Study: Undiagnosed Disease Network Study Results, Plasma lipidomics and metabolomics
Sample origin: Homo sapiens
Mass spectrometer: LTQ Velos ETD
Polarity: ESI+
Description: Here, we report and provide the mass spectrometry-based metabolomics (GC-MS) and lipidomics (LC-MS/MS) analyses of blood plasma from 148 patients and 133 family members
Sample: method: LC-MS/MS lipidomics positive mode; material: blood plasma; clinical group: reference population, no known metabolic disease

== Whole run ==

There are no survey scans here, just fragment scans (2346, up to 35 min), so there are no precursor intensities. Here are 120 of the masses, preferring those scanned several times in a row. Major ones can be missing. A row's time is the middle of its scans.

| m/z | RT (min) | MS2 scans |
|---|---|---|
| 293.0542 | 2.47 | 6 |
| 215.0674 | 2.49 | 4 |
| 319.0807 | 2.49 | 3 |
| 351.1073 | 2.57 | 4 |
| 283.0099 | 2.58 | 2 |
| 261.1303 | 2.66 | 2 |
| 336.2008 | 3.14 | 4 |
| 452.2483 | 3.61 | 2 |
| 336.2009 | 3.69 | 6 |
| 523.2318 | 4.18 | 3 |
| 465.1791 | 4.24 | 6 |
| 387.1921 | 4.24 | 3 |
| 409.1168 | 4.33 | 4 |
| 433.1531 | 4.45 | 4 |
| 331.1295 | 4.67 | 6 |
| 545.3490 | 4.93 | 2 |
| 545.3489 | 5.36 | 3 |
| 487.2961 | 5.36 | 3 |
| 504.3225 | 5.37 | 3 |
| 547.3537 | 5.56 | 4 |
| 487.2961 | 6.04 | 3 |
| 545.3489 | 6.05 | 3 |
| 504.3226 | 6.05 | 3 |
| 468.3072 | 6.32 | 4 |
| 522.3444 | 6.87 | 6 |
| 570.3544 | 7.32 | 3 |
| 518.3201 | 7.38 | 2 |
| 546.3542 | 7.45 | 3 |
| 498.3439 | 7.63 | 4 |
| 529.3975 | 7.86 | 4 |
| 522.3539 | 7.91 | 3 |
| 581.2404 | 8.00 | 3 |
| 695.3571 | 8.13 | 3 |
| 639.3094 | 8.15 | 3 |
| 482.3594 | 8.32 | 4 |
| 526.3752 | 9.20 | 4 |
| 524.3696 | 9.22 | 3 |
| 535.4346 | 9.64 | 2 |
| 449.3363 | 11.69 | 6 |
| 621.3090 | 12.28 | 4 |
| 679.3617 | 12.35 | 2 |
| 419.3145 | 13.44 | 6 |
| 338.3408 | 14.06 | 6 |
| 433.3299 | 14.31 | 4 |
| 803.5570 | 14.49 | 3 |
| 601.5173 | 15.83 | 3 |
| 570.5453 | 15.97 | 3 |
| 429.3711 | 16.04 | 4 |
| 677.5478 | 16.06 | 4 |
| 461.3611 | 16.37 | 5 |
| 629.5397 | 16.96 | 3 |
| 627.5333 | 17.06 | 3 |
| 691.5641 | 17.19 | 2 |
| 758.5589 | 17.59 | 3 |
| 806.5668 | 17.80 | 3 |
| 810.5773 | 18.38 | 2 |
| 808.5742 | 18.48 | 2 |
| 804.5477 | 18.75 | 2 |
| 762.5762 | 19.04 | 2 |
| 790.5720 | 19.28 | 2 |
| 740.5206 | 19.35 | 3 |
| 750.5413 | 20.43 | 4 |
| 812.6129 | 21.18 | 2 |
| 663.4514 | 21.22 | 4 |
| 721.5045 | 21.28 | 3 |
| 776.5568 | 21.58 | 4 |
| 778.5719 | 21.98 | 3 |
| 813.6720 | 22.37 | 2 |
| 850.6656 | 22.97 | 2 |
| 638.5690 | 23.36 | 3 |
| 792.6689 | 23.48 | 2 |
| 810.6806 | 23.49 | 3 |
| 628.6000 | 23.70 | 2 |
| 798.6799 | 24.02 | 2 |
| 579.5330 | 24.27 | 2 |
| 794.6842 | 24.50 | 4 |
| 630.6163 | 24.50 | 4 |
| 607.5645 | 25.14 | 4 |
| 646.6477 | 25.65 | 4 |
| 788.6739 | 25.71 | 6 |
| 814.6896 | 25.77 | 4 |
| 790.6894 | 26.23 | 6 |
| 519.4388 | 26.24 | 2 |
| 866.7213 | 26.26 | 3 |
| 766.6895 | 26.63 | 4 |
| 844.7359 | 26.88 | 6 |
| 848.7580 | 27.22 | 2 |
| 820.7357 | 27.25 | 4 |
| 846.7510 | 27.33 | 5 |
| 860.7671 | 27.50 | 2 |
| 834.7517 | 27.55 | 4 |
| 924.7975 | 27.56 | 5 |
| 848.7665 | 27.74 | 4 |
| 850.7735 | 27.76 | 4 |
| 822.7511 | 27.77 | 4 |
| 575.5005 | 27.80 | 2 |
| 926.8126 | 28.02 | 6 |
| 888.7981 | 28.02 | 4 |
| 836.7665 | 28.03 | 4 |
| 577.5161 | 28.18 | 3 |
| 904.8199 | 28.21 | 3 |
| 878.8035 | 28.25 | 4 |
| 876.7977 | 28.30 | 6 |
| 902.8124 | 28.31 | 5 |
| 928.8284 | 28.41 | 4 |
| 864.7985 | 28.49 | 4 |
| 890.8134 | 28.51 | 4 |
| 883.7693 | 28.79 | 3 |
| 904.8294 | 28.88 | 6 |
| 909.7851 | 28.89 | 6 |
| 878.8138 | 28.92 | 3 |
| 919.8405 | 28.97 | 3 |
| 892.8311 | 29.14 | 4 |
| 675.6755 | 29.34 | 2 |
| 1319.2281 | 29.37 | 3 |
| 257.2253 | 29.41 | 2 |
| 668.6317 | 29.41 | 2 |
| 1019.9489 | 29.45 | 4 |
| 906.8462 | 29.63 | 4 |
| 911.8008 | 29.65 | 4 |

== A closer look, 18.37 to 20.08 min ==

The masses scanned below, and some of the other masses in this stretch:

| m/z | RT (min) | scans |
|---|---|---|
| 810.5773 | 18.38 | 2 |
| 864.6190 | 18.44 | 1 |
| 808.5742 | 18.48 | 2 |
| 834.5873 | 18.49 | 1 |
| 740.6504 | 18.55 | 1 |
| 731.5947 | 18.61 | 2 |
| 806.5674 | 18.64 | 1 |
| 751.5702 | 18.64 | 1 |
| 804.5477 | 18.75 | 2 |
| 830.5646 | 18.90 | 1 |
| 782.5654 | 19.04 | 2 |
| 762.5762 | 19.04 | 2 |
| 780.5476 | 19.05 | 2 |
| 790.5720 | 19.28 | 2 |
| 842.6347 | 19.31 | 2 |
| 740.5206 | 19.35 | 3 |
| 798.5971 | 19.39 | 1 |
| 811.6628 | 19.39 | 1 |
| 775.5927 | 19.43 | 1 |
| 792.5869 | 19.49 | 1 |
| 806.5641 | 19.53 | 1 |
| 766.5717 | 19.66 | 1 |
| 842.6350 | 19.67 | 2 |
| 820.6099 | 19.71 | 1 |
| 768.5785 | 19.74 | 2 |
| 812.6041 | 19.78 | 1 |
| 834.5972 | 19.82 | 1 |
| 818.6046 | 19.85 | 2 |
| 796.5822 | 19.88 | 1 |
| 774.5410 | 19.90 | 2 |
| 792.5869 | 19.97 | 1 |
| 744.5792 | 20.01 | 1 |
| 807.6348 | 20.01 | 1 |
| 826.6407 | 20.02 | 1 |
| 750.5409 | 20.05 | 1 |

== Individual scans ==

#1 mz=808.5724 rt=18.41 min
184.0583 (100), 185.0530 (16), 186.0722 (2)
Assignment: Ion formula probably C46H81NO8P+. The selected precursor is its M+2 isotope peak.

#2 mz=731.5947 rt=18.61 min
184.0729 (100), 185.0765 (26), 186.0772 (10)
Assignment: Tentatively the lipid SM 36:2;O2 (C41H81N2O6P, [M+H]+). The selected precursor is its M+2 isotope peak. Estimated probability 0.54.

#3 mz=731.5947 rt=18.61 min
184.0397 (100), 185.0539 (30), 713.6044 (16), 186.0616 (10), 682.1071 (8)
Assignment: Tentatively the lipid SM 36:2;O2 (C41H81N2O6P, [M+H]+). The selected precursor is its M+2 isotope peak. Estimated probability 0.59.

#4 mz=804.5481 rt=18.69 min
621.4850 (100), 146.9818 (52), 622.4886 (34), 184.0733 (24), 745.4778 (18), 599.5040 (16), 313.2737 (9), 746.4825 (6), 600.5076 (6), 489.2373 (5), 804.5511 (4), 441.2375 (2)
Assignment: C44H80NNaO8P+; most likely C44H80NO8P as [M+Na]+. No structure assigned. Estimated probability 0.93.
Annotated peaks:
  m/z 804.5511 C44H80NNaO8P+ (precursor)
  m/z 745.4778 C41H71NaO8P+
  m/z 599.5040 C39H67O4+
  m/z 489.2373 C25H39NaO6P+
  m/z 313.2737 C19H37O3+
  m/z 146.9818 C2H5NaO4P+

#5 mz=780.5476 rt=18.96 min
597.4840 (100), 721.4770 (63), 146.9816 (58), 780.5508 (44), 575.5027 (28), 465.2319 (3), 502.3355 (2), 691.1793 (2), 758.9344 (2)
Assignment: C42H80NNaO8P+; most likely C42H80NO8P as [M+Na]+. No structure assigned. Estimated probability 0.82.
Annotated peaks:
  m/z 780.5508 C42H80NNaO8P+ (precursor)
  m/z 721.4770 C39H71NaO8P+
  m/z 575.5027 C37H67O4+
  m/z 146.9816 C2H5NaO4P+

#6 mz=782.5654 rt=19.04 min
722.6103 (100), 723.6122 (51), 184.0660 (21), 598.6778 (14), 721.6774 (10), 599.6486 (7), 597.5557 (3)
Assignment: Ion formula probably C44H81NO8P+. A better scan would help confirm this. Much of the strong signal is not assigned to this ion.

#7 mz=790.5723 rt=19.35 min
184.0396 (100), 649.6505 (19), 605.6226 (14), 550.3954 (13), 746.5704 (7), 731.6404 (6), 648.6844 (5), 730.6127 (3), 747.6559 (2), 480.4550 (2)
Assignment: Ion formula probably C46H81NO7P+. Estimated probability 0.64.
Annotated peaks:
  m/z 184.0396 C11H6NO2+

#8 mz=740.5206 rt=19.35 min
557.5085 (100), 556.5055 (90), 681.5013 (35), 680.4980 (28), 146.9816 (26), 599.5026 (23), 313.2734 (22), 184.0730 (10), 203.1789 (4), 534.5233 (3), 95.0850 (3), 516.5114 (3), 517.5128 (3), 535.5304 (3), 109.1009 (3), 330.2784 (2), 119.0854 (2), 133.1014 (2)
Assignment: Composition C41H75NO8P+; not identified further. Estimated probability 1.00. Class: Glycerophospholipids.
Annotated peaks:
  m/z 680.4980 C39H71NO6P+
  m/z 599.5026 C39H67O4+
  m/z 313.2734 C19H37O3+
  m/z 203.1789 C15H23+
  m/z 184.0730 C5H15NO4P+

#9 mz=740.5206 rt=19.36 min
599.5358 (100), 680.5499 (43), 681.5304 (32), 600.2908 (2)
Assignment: Ion formula probably C41H75NO8P+.

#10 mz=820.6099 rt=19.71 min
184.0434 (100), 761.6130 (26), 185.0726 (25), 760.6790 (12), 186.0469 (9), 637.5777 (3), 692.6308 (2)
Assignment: Ion formula probably C48H85NO7P+. The selected precursor is its M+2 isotope peak. Estimated probability 0.78.

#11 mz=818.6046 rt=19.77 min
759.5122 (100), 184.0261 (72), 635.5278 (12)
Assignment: Ion formula probably C48H85NO7P+. A better scan would help confirm this.

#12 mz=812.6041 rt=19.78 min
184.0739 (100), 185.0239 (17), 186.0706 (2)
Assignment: Tentatively the lipid PC 38:4 (C46H84NO8P, [M+H]+). The selected precursor is its M+2 isotope peak. Estimated probability 0.63.

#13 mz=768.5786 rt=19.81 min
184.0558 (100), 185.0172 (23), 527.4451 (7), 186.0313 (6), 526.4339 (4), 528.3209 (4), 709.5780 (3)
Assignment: Ion formula probably C44H81NO7P+. The selected precursor is its M+2 isotope peak.

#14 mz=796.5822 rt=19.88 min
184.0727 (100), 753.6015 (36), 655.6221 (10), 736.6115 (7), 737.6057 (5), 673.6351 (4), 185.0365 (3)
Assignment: Ion formula probably C45H83NO8P+. Estimated probability 0.88.
Annotated peaks:
  m/z 184.0727 C5H15NO4P+

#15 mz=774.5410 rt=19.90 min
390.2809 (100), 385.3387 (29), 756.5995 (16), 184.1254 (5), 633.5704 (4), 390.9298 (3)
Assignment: Ion formula probably C45H77NO7P+.

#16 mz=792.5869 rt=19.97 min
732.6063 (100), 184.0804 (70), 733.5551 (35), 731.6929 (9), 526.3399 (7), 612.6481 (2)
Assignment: Likely the lipid PC 38:4 (C46H84NO8P, [M+H-H2O]+).

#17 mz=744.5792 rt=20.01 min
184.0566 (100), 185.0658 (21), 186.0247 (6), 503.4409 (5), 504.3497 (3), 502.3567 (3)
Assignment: Ion formula probably C42H81NO7P+. The selected precursor is its M+2 isotope peak.

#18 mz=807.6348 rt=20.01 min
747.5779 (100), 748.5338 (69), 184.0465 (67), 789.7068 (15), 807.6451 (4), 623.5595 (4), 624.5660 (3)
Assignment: Ion formula probably C47H88N2O6P+. A better scan would help confirm this.

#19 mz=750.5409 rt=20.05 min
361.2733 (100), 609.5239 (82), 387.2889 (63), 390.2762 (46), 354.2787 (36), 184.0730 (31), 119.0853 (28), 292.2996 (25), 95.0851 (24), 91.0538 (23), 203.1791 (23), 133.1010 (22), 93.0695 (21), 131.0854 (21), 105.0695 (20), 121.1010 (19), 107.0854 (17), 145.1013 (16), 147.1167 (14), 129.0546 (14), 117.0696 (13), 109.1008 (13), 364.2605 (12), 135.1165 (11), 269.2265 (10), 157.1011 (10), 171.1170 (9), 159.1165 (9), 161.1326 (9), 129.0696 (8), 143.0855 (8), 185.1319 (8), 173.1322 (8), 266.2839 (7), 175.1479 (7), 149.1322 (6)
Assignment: Composition C43H77NO7P+; not identified further. Estimated probability 0.99.
Annotated peaks:
  m/z 609.5239 C41H69O3+
  m/z 390.2762 C20H41NO4P+
  m/z 387.2889 C25H39O3+
  m/z 364.2605 C18H39NO4P+
  m/z 361.2733 C23H37O3+
  m/z 354.2787 C24H36NO+
  m/z 292.2996 C20H38N+
  m/z 269.2265 C20H29+
  m/z 266.2839 C18H36N+
  m/z 203.1791 C15H23+
  m/z 185.1319 C14H17+
  m/z 184.0730 C5H15NO4P+
  m/z 175.1479 C13H19+
  m/z 173.1322 C13H17+
  m/z 171.1170 C13H15+
  m/z 161.1326 C12H17+
  m/z 159.1165 C12H15+
  m/z 157.1011 C12H13+
  m/z 149.1322 C11H17+
  m/z 147.1167 C11H15+
  m/z 145.1013 C11H13+
  m/z 143.0855 C11H11+
  m/z 135.1165 C10H15+
  m/z 133.1010 C10H13+
  m/z 131.0854 C10H11+
  m/z 129.0696 C10H9+
  m/z 129.0546 C6H9O3+
  m/z 121.1010 C9H13+
  m/z 119.0853 C9H11+
  m/z 117.0696 C9H9+
  m/z 109.1008 C8H13+
  m/z 107.0854 C8H11+
  m/z 105.0695 C8H9+
  m/z 95.0851 C7H11+
  m/z 93.0695 C7H9+
  m/z 91.0538 C7H7+

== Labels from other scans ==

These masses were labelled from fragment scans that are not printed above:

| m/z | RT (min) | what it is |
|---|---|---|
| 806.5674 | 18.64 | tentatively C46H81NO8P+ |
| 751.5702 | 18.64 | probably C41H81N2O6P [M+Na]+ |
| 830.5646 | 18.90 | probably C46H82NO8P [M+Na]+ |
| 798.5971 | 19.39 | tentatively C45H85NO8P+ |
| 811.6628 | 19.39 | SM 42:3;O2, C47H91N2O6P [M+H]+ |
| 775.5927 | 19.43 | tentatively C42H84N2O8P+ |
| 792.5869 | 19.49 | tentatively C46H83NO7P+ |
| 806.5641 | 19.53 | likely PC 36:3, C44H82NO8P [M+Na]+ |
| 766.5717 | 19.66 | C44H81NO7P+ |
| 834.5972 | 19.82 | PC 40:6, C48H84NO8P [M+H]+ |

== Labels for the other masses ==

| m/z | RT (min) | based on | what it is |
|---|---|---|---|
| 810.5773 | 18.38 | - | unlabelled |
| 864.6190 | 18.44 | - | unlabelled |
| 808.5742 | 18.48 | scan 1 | perhaps an isotope peak of C46H81NO8P+ |
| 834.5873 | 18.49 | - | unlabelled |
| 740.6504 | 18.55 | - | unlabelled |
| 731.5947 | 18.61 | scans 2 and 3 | perhaps an isotope peak of C41H82N2O6P+ |
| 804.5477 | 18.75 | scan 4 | probably C44H80NO8P [M+Na]+ |
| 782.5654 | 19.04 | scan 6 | tentatively C44H81NO8P+ (the spectrum may be mixed) |
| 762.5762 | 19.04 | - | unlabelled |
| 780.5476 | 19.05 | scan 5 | probably C42H80NO8P [M+Na]+ |
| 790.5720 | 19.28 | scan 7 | tentatively C46H81NO7P+ |
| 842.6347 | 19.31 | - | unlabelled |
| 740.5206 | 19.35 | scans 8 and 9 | C41H75NO8P+ |
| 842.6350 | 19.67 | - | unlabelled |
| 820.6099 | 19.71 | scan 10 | perhaps an isotope peak of C48H85NO7P+ |
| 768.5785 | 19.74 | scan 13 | perhaps an isotope peak of C44H81NO7P+ |
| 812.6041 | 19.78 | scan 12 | perhaps an isotope peak of C46H85NO8P+ |
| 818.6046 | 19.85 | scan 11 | tentatively C48H85NO7P+ |
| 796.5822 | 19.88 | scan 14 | tentatively C45H83NO8P+ |
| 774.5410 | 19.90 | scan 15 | tentatively C45H77NO7P+ |
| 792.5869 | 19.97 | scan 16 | likely PC 38:4, C46H84NO8P [M+H-H2O]+ |
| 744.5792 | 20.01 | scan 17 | perhaps an isotope peak of C42H81NO7P+ |
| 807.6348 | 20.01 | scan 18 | tentatively C47H88N2O6P+ |
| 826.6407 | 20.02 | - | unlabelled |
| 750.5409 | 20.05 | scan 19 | C43H77NO7P+ |